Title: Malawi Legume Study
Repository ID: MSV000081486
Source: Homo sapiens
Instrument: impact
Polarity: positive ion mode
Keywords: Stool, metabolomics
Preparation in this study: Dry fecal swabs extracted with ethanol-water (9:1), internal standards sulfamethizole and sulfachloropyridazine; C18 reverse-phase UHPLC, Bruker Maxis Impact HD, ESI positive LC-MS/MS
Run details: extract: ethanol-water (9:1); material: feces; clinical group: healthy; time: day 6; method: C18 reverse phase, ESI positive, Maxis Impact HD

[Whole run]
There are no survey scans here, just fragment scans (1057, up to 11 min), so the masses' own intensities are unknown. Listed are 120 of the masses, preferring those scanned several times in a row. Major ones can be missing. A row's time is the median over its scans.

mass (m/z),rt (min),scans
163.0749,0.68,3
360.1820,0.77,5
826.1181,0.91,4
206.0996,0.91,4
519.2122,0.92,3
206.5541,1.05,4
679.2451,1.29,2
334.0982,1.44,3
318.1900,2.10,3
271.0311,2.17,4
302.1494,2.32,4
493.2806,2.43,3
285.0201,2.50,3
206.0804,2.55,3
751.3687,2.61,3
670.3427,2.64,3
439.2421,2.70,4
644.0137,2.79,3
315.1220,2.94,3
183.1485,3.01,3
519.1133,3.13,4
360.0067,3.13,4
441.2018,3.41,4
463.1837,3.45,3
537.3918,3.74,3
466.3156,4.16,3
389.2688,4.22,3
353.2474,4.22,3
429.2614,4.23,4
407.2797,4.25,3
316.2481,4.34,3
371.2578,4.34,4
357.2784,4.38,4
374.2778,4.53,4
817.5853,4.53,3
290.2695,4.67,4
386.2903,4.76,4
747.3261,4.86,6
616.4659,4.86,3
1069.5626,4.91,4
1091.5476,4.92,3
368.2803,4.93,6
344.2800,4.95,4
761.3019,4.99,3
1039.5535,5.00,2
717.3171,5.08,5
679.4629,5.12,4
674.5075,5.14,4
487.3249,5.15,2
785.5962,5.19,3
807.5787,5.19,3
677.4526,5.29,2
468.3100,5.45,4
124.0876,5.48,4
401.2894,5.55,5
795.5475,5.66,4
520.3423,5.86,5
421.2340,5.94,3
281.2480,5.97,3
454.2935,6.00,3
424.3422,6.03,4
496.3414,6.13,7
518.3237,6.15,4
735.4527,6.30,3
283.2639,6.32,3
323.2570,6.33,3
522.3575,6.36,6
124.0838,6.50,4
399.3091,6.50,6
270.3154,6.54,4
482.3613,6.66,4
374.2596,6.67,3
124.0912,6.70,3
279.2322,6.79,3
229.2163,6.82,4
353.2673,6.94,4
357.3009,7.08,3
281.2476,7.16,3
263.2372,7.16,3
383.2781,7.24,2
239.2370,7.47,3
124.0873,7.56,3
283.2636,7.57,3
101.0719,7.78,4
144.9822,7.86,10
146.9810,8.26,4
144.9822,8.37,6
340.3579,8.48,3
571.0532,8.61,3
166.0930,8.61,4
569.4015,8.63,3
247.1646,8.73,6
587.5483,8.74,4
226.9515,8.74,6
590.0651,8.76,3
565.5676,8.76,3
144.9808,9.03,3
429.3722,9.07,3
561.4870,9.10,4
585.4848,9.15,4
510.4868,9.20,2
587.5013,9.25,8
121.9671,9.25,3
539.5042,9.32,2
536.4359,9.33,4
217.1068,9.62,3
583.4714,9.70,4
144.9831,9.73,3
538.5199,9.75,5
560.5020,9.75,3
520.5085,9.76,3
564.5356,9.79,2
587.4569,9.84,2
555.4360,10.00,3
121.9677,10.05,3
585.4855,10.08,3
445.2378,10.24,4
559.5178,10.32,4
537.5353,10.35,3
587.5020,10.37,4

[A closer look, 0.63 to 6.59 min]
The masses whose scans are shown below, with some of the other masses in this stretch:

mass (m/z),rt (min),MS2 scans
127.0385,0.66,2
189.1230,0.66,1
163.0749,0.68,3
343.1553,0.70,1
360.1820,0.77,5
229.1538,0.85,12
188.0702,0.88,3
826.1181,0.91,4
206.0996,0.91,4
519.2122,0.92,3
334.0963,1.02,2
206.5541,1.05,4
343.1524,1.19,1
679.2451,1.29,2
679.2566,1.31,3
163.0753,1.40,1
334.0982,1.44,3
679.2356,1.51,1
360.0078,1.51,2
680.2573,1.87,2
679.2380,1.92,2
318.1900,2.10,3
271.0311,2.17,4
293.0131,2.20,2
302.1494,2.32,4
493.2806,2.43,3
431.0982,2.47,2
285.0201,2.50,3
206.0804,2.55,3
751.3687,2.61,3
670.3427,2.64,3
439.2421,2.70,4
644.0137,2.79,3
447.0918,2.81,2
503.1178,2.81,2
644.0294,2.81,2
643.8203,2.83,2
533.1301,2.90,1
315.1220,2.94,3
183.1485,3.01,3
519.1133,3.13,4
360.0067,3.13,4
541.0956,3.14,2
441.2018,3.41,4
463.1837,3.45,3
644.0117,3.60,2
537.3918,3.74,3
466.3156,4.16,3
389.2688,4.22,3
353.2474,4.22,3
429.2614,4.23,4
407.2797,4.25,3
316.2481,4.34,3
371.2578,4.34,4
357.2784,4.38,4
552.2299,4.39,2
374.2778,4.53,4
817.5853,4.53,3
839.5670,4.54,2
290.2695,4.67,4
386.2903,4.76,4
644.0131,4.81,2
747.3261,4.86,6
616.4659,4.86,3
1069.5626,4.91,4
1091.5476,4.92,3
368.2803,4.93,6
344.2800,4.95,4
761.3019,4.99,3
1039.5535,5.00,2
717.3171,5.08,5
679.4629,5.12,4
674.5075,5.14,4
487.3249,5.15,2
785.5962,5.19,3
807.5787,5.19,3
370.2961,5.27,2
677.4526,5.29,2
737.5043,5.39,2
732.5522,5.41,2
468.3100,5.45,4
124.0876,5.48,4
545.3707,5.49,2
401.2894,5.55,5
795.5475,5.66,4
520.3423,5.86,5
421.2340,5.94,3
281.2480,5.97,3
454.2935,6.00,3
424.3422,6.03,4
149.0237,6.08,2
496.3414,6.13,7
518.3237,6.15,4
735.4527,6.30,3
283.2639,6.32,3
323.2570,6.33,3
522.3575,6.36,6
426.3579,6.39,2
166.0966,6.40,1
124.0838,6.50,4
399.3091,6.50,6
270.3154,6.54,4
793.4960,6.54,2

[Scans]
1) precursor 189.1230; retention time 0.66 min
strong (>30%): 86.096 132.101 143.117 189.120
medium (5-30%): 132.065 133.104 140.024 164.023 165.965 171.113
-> [M+H]+ of Gly-Leu (C8H16N2O3); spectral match. CC(C)CC(NC(=O)CN)C(=O)O Regioisomers cannot be ruled out by MS2. Compound class: Organic acids and derivatives > Carboxylic acids and derivatives.
Annotated peaks: 171.113 C8H15N2O2+ (loss of H2O) | 143.117 C7H15N2O+ (loss of CH2O2) | 132.101 C6H14NO2+ (loss of C2H3NO) | 86.096 C5H12N+

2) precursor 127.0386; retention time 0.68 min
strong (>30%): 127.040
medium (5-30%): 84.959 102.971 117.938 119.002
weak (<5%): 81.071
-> Ion formula probably C6H7O3+. This scan alone may not settle the call.

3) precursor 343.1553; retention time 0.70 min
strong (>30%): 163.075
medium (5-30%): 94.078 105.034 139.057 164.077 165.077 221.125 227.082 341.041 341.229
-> Tentatively Di(propylene glycol) dibenzoate, CC(COCC(C)OC(=O)c1ccccc1)OC(=O)c1ccccc1 or a related isomer (C20H22O5, [M+H]+). This scan alone may not settle the call. Confidence 0.69.
Structure candidates for C20H22O5 [M+H]+, most likely first: 0.46 Di(propylene glycol) dibenzoate, CC(COCC(C)OC(=O)c1ccccc1)OC(=O)c1ccccc1 | 0.08 2-(2-benzoyloxypropoxy)propyl benzoate, CC(COC(=O)c1ccccc1)OCC(C)OC(=O)c1ccccc1 | 0.06 3-(3-benzoyloxypropoxy)propyl benzoate, O=C(OCCCOCCCOC(=O)c1ccccc1)c1ccccc1 | 0.40 something else
Annotated peaks: 163.075 C10H11O2+ | 105.034 C7H5O+

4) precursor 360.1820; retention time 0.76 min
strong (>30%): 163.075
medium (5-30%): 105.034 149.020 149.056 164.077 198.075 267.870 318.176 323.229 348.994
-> Elutes with scan 3, and together they fit one molecule, C20H22O5, as [M+H]+ there and [M+NH4]+ here. The ion is then C20H26NO5+.
Annotated peaks: 198.075 C9H12NO4+ | 163.075 C10H11O2+ | 105.034 C7H5O+

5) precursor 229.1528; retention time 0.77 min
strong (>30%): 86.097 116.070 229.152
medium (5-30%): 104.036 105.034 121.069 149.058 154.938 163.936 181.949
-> Small ions: 116.070 C5H10NO2+, 86.097 C5H12N+. Possible markers: 86.097 (leucine or isoleucine immonium).

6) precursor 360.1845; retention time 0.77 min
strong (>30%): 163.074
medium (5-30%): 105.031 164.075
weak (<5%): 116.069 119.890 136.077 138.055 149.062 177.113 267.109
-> Elutes with scan 3, and together they fit one molecule, C20H22O5, as [M+H]+ there and [M+NH4]+ here. So this ion is probably C20H26NO5+.
Annotated peaks: 163.074 C10H11O2+ | 138.055 C7H8NO2+

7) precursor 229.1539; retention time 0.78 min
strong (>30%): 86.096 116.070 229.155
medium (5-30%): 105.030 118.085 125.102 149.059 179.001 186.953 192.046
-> Ion C11H21N2O3+, likely [M+H]+ of C11H20N2O3; structure open. Confidence 0.80. Likely class: Carboxylic acids and derivatives.
Structure candidates for C11H20N2O3 [M+H]+, most likely first: 0.21 H-Ile-Pro-OH, CCC(C)C(N)C(=O)N1CCCC1C(=O)O | 0.09 Leucylproline, CC(C)CC(N)C(=O)N1CCCC1C(=O)O | 0.70 something else
Annotated peaks: 229.155 C11H21N2O3+ (precursor) | 118.085 C5H12NO2+ | 116.070 C5H10NO2+ | 105.030 C2H5N2O3+ | 86.096 C5H12N+

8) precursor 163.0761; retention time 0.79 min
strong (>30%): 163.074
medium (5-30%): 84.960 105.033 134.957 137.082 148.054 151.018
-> Ion formula probably C10H11O2+.

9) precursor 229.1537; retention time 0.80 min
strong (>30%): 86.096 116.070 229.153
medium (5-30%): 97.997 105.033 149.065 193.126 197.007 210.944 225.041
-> Ion C11H21N2O3+, likely [M+H]+ of C11H20N2O3; structure open. Confidence 0.92. Likely class: Carboxylic acids and derivatives. This scan alone may not settle the call.
Structure candidates for C11H20N2O3 [M+H]+, most likely first: 0.09 H-Ile-Pro-OH, CCC(C)C(N)C(=O)N1CCCC1C(=O)O | 0.07 Leucylproline, CC(C)CC(N)C(=O)N1CCCC1C(=O)O | 0.84 something else
Annotated peaks: 229.153 C11H21N2O3+ (precursor) | 116.070 C5H10NO2+ | 105.033 C7H5O+ | 86.096 C5H12N+

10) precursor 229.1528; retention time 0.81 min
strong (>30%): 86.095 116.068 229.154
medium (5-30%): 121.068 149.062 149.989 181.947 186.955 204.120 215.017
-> Ion formula probably C11H21N2O3+. This scan alone may not settle the call.

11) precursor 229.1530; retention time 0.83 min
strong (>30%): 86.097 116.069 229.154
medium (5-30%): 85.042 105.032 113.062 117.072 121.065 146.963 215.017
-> Ion C11H21N2O3+, likely [M+H]+ of C11H20N2O3; structure open. Confidence 0.90. Likely class: Carboxylic acids and derivatives. This scan alone may not settle the call.
Structure candidates for C11H20N2O3 [M+H]+, most likely first: 0.14 H-Ile-Pro-OH, CCC(C)C(N)C(=O)N1CCCC1C(=O)O | 0.11 Leucylproline, CC(C)CC(N)C(=O)N1CCCC1C(=O)O | 0.75 something else
Annotated peaks: 229.154 C11H21N2O3+ (precursor) | 121.065 C8H9O+ | 116.069 C5H10NO2+ | 86.097 C5H12N+

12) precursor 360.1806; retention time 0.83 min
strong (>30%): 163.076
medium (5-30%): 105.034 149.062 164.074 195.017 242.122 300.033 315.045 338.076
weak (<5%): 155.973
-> Appears at about the same time as scan 3, and together they fit one molecule, C20H22O5, as [M+H]+ there and [M+NH4]+ here. Tentatively Di(propylene glycol) dibenzoate, CC(COCC(C)OC(=O)c1ccccc1)OC(=O)c1ccccc1 or a related isomer (C20H22O5, [M+NH4]+). Confidence 0.63. Likely class: Benzene and substituted derivatives. This scan alone may not settle the call.
Structure candidates for C20H22O5 [M+NH4]+, most likely first: 0.42 Di(propylene glycol) dibenzoate, CC(COCC(C)OC(=O)c1ccccc1)OC(=O)c1ccccc1 | 0.14 2-(2-benzoyloxypropoxy)propyl benzoate, CC(COC(=O)c1ccccc1)OCC(C)OC(=O)c1ccccc1 | 0.09 2-(1-benzoyloxypropan-2-yloxy)propyl benzoate, CC(COC(=O)c1ccccc1)OC(C)COC(=O)c1ccccc1 | 0.07 3-(3-benzoyloxypropoxy)propyl benzoate, O=C(OCCCOCCCOC(=O)c1ccccc1)c1ccccc1 | 0.28 something else
Annotated peaks: 163.076 C10H11O2+ | 105.034 C7H5O+

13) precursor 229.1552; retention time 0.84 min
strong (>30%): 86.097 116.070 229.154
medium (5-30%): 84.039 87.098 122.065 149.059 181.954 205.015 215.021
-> Ion C11H21N2O3+, likely [M+H]+ of C11H20N2O3; structure open. Confidence 0.88. Likely class: Carboxylic acids and derivatives.
Structure candidates for C11H20N2O3 [M+H]+, most likely first: 0.11 H-Ile-Pro-OH, CCC(C)C(N)C(=O)N1CCCC1C(=O)O | 0.08 Leucylproline, CC(C)CC(N)C(=O)N1CCCC1C(=O)O | 0.81 something else
Annotated peaks: 229.154 C11H21N2O3+ (precursor) | 116.070 C5H10NO2+ | 86.097 C5H12N+

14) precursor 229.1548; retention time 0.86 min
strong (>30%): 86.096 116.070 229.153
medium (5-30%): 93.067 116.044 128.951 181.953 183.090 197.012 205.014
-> Ion C11H21N2O3+, likely [M+H]+ of C11H20N2O3; structure open. Confidence 0.93. Likely class: Carboxylic acids and derivatives. This scan alone may not settle the call.
Structure candidates for C11H20N2O3 [M+H]+, most likely first: 0.32 Leucylproline, CC(C)CC(N)C(=O)N1CCCC1C(=O)O | 0.13 H-Ile-Pro-OH, CCC(C)C(N)C(=O)N1CCCC1C(=O)O | 0.55 something else
Annotated peaks: 229.153 C11H21N2O3+ (precursor) | 116.070 C5H10NO2+ | 86.096 C5H12N+

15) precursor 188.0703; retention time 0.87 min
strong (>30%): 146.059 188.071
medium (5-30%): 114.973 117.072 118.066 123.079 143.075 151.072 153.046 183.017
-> Ion formula probably C11H10NO2+.

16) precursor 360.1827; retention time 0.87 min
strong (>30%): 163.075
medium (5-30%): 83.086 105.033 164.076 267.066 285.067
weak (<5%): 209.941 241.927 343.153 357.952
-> Comes out with scan 3, and the two masses fit one molecule, C20H22O5, as [M+H]+ there and [M+NH4]+ here. Tentatively Di(propylene glycol) dibenzoate, CC(COCC(C)OC(=O)c1ccccc1)OC(=O)c1ccccc1 or a related isomer (C20H22O5, [M+NH4]+). Confidence 0.63. Likely class: Benzene and substituted derivatives. This scan alone may not settle the call.
Structure candidates for C20H22O5 [M+NH4]+, most likely first: 0.42 Di(propylene glycol) dibenzoate, CC(COCC(C)OC(=O)c1ccccc1)OC(=O)c1ccccc1 | 0.14 2-(2-benzoyloxypropoxy)propyl benzoate, CC(COC(=O)c1ccccc1)OCC(C)OC(=O)c1ccccc1 | 0.09 2-(1-benzoyloxypropan-2-yloxy)propyl benzoate, CC(COC(=O)c1ccccc1)OC(C)COC(=O)c1ccccc1 | 0.07 3-(3-benzoyloxypropoxy)propyl benzoate, O=C(OCCCOCCCOC(=O)c1ccccc1)c1ccccc1 | 0.28 something else
Annotated peaks: 163.075 C10H11O2+ | 105.033 C7H5O+ | 83.086 C6H11+

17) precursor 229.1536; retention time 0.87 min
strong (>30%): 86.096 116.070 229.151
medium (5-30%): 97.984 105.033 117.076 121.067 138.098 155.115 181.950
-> Small ions: 116.070 C5H10NO2+, 86.096 C5H12N+. Possible markers: 86.096 (leucine or isoleucine immonium).

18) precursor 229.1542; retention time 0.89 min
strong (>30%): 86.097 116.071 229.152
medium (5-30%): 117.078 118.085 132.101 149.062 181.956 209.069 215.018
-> Ion C11H21N2O3+, likely [M+H]+ of C11H20N2O3; structure open. Confidence 0.80. Likely class: Carboxylic acids and derivatives.
Structure candidates for C11H20N2O3 [M+H]+, most likely first: 0.15 H-Ile-Pro-OH, CCC(C)C(N)C(=O)N1CCCC1C(=O)O | 0.11 Leucylproline, CC(C)CC(N)C(=O)N1CCCC1C(=O)O | 0.74 something else
Annotated peaks: 229.152 C11H21N2O3+ (precursor) | 132.101 C6H14NO2+ (loss of C5H7NO) | 116.071 C5H10NO2+ | 86.097 C5H12N+

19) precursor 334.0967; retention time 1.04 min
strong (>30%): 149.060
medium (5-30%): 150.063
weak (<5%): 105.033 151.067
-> Unassigned.

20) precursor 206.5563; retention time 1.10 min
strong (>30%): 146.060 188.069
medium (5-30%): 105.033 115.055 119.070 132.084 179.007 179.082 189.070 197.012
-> Unassigned.

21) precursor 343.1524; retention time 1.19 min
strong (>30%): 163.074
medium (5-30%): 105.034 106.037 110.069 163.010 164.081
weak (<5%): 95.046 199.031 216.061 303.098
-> Tentatively Di(propylene glycol) dibenzoate, CC(COCC(C)OC(=O)c1ccccc1)OC(=O)c1ccccc1 or a related isomer (C20H22O5, [M+H]+). This scan alone may not settle the call. Confidence 0.69.
Structure candidates for C20H22O5 [M+H]+, most likely first: 0.42 Di(propylene glycol) dibenzoate, CC(COCC(C)OC(=O)c1ccccc1)OC(=O)c1ccccc1 | 0.05 2-(2-benzoyloxypropoxy)propyl benzoate, CC(COC(=O)c1ccccc1)OCC(C)OC(=O)c1ccccc1 | 0.04 3-(3-benzoyloxypropoxy)propyl benzoate, O=C(OCCCOCCCOC(=O)c1ccccc1)c1ccccc1 | 0.49 something else
Annotated peaks: 163.074 C10H11O2+ | 105.034 C7H5O+

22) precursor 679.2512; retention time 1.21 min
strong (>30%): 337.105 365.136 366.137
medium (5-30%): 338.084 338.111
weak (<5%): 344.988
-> Ranked ion formulas (unconfirmed): C33H44O13P+ 0.09.

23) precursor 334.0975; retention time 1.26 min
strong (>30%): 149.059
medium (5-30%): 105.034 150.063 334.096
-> Unassigned.

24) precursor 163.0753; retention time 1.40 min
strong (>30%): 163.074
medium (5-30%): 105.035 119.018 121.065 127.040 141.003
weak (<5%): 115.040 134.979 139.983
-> Ion C10H11O2+, likely [M+H]+ of C10H10O2; structure open. Confidence 0.95.
Structure candidates for C10H10O2 [M+H]+, most likely first: 0.40 Benzoylacetone, CC(=O)CC(=O)c1ccccc1 | 0.12 3-methyl-2,4-benzodioxepine, CC1OC=c2ccccc2=CO1 | 0.09 [6-(2-methoxyethenyl)cyclohexa-2,4-dien-1-ylidene]methanone, COC=CC1C=CC=CC1=C=O | 0.06 Allyl benzoate, C=CCOC(=O)c1ccccc1 | 0.33 something else
Annotated peaks: 163.074 C10H11O2+ (precursor) | 121.065 C8H9O+ (loss of C2H2O) | 105.035 C7H5O+ (loss of C3H6O)

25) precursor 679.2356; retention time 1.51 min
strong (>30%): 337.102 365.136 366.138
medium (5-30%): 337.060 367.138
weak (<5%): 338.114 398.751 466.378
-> Ranked ion formulas (unconfirmed): C29H44O16P+ 0.10.

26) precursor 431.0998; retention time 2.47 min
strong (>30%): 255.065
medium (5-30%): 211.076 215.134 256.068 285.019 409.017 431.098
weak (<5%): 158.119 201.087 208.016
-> Ion formula C21H19O10+; adduct and structure open. Confidence 0.93.
Annotated peaks: 431.098 C21H19O10+ (precursor) | 255.065 C15H11O4+ | 211.076 C14H11O2+

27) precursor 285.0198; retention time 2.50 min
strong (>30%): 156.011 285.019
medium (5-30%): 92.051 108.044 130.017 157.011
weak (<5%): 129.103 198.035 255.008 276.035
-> Neutral formula C10H9ClN4O2S ([M+H]+); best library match Sulfachloropyridazine, SMILES Nc1ccc(S(=O)(=O)Nc2ccc(Cl)nn2)cc1. Could also be Sulfaclozine (Nc1ccc(S(=O)(=O)Nc2cncc(Cl)n2)cc1). Compound class: Benzenoids / Benzene and substituted derivatives.
Annotated peaks: 285.019 C10H10ClN4O2S+ (precursor) | 156.011 C6H6NO2S+ | 130.017 C4H5ClN3+ | 108.044 C6H6NO+ | 92.051 C6H6N+

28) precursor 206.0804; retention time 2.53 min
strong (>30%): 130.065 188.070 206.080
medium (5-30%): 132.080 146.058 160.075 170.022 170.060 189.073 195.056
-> Level 3: C11H11NO3 | [M+H]+ | Indolelactic acid or isomer | O=C(O)C(O)Cc1c[nH]c2ccccc12. Belongs to Organoheterocyclic compounds > Indoles and derivatives.
Annotated peaks: 206.080 C11H12NO3+ (precursor) | 188.070 C11H10NO2+ (loss of H2O) | 170.060 C11H8NO+ (loss of 2 H2O) | 160.075 C10H10NO+ (loss of CH2O2) | 132.080 C9H10N+ (loss of C2H2O3) | 130.065 C9H8N+ (loss of C2H4O3)

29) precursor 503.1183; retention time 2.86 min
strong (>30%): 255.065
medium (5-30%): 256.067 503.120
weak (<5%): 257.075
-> [M+H]+ of C24H22O12: Malonyldaidzin, O=C(O)CC(=O)OCC1OC(Oc2ccc3c(=O)c(-c4ccc(O)cc4)coc3c2)C(O)C(O)C1O, or an isomer much like it. Confidence 0.99. Likely class: Isoflavonoids.
Annotated peaks: 503.120 C24H23O12+ (precursor) | 255.065 C15H11O4+

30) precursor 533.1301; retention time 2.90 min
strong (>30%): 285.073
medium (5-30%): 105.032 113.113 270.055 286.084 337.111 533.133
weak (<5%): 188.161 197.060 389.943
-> Ion C25H25O13+, likely [M+H]+ of C25H24O13; structure open. Confidence 0.90. Likely class: Isoflavonoids.
Structure candidates for C25H24O13 [M+H]+, most likely first: 0.06 COc1ccc(-c2coc3cc(OC4OC(COC(=O)CC(=O)O)C(O)C(O)C4O)c(O)cc3c2=O)cc1 | 0.05 COc1ccc(-c2coc3cc(OC4OC(COC(=O)CC(=O)O)C(O)C(O)C4O)ccc3c2=O)cc1O | 0.04 Biochanin A 7-(6-malonylglucoside), COc1ccc(-c2coc3cc(OC4OC(COC(=O)CC(=O)O)C(O)C(O)C4O)cc(O)c3c2=O)cc1 | 0.85 something else
Annotated peaks: 533.133 C25H25O13+ (precursor) | 285.073 C16H13O5+ | 197.060 C13H9O2+

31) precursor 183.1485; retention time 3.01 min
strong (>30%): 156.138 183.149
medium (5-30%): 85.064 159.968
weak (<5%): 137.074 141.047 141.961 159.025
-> Ion C10H19N2O+, likely [M+H]+ of C10H18N2O; structure open. Confidence 0.95.
Annotated peaks: 183.149 C10H19N2O+ (precursor) | 156.138 C9H18NO+ (loss of HCN) | 85.064 C5H9O+ (loss of C5H10N2)

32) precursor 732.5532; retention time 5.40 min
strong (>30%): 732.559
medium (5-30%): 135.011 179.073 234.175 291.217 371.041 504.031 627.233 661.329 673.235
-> Lipid: PC 32:1 (C40H78NO8P, [M+H]+). Sum composition; the individual chains are not resolved.
Annotated peaks: 732.559 C40H79NO8P+ (precursor) | 291.217 C15H31O5+

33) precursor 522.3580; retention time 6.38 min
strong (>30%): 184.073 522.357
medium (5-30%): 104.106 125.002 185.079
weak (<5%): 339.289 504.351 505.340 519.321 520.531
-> Lipid: LPC 18:1 (C26H52NO7P, [M+H]+). Double-bond position and branching are not determined.
Annotated peaks: 522.357 C26H53NO7P+ (precursor) | 339.289 C21H39O3+ | 185.079 C9H13O4+ | 184.073 C5H15NO4P+ | 104.106 C5H14NO+

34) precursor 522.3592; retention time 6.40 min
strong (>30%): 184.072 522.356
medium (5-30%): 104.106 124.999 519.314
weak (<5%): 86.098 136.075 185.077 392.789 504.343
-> Level 3: LPC 18:1 | C26H52NO7P | [M+H]+.
Annotated peaks: 522.356 C26H53NO7P+ (precursor) | 504.343 C26H51NO6P+ (loss of H2O) | 184.072 C5H15NO4P+ | 124.999 C2H6O4P+ | 104.106 C5H14NO+ | 86.098 C5H12N+

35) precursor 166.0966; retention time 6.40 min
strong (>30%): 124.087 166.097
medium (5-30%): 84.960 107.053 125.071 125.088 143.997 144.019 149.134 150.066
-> Ion formula probably C8H12N3O+. This scan alone may not settle the call. Confidence 0.86.
Annotated peaks: 166.097 C8H12N3O+ (precursor) | 150.066 C7H8N3O+ (loss of CH4) | 125.071 C6H9N2O+ (loss of C2H3N) | 124.087 C6H10N3+ (loss of C2H2O)

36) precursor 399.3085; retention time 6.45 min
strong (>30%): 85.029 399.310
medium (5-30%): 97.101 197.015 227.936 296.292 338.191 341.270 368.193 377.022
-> Ion formula probably C21H44NaO5+. Another ion of the same compound would help confirm this.

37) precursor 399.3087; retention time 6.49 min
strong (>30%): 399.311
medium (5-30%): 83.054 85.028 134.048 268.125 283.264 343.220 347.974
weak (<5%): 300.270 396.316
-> Ion formula probably C21H44NaO5+. Another ion of the same compound would help confirm this.

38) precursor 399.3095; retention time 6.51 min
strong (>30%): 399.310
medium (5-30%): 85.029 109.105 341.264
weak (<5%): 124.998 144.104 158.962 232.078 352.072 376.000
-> Ion formula probably C21H44NaO5+. Another ion of the same compound would help confirm this.

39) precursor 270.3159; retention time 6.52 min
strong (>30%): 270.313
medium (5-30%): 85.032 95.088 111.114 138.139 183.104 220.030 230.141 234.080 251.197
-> Ion formula probably C18H40N+.

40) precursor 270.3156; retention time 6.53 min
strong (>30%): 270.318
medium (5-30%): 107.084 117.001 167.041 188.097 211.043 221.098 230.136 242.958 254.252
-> Ion formula C18H40N+; adduct and structure open. This scan alone may not settle the call.

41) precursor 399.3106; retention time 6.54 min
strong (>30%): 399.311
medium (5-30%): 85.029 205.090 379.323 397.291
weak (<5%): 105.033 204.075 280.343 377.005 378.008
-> Ion formula probably C21H44NaO5+. Another ion of the same compound would help confirm this.

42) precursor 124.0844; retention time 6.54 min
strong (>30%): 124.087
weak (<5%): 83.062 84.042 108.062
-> Ion formula probably C6H10N3+.

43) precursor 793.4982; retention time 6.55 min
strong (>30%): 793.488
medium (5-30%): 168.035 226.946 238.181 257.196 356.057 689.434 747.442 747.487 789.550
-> Mass differences fit CH2O2 to 747.487.

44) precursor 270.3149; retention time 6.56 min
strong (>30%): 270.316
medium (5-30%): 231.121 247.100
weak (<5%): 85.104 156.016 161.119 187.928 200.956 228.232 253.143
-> Ion formula probably C18H40N+. This scan alone may not settle the call.

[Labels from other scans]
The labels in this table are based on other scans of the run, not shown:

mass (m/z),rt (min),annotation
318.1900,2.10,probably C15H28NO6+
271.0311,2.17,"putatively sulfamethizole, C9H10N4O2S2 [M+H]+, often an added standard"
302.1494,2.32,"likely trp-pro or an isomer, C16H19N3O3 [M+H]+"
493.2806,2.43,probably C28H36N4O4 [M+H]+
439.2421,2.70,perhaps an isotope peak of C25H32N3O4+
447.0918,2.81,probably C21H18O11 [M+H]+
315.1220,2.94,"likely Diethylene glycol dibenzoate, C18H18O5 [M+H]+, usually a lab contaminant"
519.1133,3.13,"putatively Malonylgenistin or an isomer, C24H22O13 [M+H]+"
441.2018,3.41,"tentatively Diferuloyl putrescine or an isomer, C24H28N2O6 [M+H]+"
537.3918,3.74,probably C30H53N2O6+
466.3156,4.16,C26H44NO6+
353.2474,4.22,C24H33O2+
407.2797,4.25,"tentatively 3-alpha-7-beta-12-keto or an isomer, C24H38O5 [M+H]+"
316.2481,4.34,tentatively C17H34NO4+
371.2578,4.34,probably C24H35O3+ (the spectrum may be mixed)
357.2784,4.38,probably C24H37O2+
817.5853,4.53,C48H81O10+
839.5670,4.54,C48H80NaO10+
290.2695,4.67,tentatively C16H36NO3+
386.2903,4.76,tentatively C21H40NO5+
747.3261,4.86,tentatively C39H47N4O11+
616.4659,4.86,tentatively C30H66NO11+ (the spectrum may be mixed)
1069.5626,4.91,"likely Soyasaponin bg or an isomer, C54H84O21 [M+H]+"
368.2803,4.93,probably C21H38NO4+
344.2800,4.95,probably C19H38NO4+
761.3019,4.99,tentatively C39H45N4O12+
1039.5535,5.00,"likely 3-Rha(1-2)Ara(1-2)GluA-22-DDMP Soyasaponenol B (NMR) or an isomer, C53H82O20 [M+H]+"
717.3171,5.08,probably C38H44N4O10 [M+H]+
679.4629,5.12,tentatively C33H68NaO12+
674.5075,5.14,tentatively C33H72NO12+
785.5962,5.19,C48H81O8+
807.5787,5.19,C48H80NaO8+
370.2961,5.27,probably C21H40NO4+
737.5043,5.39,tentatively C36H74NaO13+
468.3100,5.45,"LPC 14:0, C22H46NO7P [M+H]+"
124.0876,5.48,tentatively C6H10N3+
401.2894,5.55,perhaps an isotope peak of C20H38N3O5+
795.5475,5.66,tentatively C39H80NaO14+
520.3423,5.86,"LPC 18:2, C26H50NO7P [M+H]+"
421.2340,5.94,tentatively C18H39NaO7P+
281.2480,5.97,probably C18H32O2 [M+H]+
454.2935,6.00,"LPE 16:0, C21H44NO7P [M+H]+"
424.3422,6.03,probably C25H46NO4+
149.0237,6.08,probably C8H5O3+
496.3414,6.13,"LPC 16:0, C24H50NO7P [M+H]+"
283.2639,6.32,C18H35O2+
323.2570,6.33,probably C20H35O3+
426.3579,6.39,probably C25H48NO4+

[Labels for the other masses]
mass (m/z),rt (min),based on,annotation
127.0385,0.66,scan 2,tentatively C6H7O3+
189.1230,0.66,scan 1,"putatively Gly-Leu or an isomer, C8H16N2O3 [M+H]+"
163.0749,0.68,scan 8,tentatively C10H11O2+
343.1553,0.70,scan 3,"tentatively Di(propylene glycol) dibenzoate or an isomer, C20H22O5 [M+H]+, usually a lab contaminant"
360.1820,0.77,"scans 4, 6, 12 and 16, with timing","probably [M+NH4]+ of the molecule that gives 343.1553 (tentatively Di(propylene glycol) dibenzoate or an isomer), usually a lab contaminant"
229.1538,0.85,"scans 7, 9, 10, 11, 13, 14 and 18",probably C11H20N2O3 [M+H]+
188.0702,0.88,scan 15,tentatively C11H10NO2+
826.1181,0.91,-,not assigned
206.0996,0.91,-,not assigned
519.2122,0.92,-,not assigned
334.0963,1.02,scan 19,not assigned
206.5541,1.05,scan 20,not assigned
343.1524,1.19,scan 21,"tentatively Di(propylene glycol) dibenzoate or an isomer, C20H22O5 [M+H]+, usually a lab contaminant"
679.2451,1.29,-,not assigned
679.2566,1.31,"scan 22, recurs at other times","not assigned (perhaps background, or a peak's tail)"
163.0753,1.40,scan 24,probably C10H10O2 [M+H]+
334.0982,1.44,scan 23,not assigned
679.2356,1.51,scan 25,not assigned
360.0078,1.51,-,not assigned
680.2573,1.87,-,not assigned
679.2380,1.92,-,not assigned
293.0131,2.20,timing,"probably [M+Na]+ of the molecule that gives 271.0311 (putatively sulfamethizole), often an added standard"
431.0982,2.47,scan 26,C21H19O10+
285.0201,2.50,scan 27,"putatively Sulfachloropyridazine or an isomer, C10H9ClN4O2S [M+H]+, often an added standard"
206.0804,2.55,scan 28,"tentatively Indolelactic acid or an isomer, C11H11NO3 [M+H]+"
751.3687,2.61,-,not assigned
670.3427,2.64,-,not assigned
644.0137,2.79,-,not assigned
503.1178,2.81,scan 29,"Malonyldaidzin or an isomer, C24H22O12 [M+H]+"
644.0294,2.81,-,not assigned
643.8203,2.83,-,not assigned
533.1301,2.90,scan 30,probably C25H24O13 [M+H]+
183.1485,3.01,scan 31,probably C10H18N2O [M+H]+
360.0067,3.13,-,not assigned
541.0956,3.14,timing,probably [M+Na]+ of the molecule that gives 519.1133 (putatively Malonylgenistin or an isomer)
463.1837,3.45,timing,probably [M+Na]+ of the molecule that gives 441.2018 (tentatively Diferuloyl putrescine or an isomer)
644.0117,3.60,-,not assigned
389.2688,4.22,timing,probably [M+H-H2O]+ of the molecule that gives 407.2797 (tentatively 3-alpha-7-beta-12-keto or an isomer)
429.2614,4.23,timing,probably [M+Na]+ of the molecule that gives 407.2797 (tentatively 3-alpha-7-beta-12-keto or an isomer)
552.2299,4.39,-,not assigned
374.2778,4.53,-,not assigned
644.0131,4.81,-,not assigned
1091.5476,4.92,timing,probably [M+Na]+ of the molecule that gives 1069.5626 (likely Soyasaponin bg or an isomer)
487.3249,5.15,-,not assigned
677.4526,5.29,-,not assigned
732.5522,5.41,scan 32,"PC 32:1, C40H78NO8P [M+H]+"
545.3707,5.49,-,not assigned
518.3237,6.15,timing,probably [M+Na]+ of the molecule that gives 496.3414 (LPC 16:0)
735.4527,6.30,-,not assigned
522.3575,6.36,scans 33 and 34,"LPC 18:1, C26H52NO7P [M+H]+"
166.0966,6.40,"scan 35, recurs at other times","tentatively C8H12N3O+ (perhaps background, or a peak's tail)"
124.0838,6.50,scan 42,tentatively C6H10N3+
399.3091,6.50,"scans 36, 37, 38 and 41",tentatively C21H44NaO5+
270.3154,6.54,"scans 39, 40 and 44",tentatively C18H40N+
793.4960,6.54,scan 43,not assigned

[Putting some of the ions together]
- At 0.70 min, 2 masses probably come from one molecule, tentatively Di(propylene glycol) dibenzoate or an isomer (C20H22O5), usually a lab contaminant: 343.1553 [M+H]+ and 360.1820 [M+NH4]+.
- At 2.17 min, 2 masses probably come from one molecule, putatively sulfamethizole (C9H10N4O2S2), often an added standard: 271.0311 [M+H]+ and 293.0131 [M+Na]+.
- At 3.13 min, 2 masses probably come from one molecule, putatively Malonylgenistin or an isomer (C24H22O13): 519.1133 [M+H]+ and 541.0956 [M+Na]+.
- At 3.41 min, 2 masses probably come from one molecule, tentatively Diferuloyl putrescine or an isomer (C24H28N2O6): 441.2018 [M+H]+ and 463.1837 [M+Na]+.
- At 4.25 min, 3 masses probably come from one molecule, tentatively 3-alpha-7-beta-12-keto or an isomer (C24H38O5): 407.2797 [M+H]+, 429.2614 [M+Na]+ and 389.2688 [M+H-H2O]+.
- At 4.91 min, 2 masses probably come from one molecule, likely Soyasaponin bg or an isomer (C54H84O21): 1069.5626 [M+H]+ and 1091.5476 [M+Na]+.
- At 6.13 min, 2 masses probably come from one molecule, LPC 16:0 (C24H50NO7P): 496.3414 [M+H]+ and 518.3237 [M+Na]+.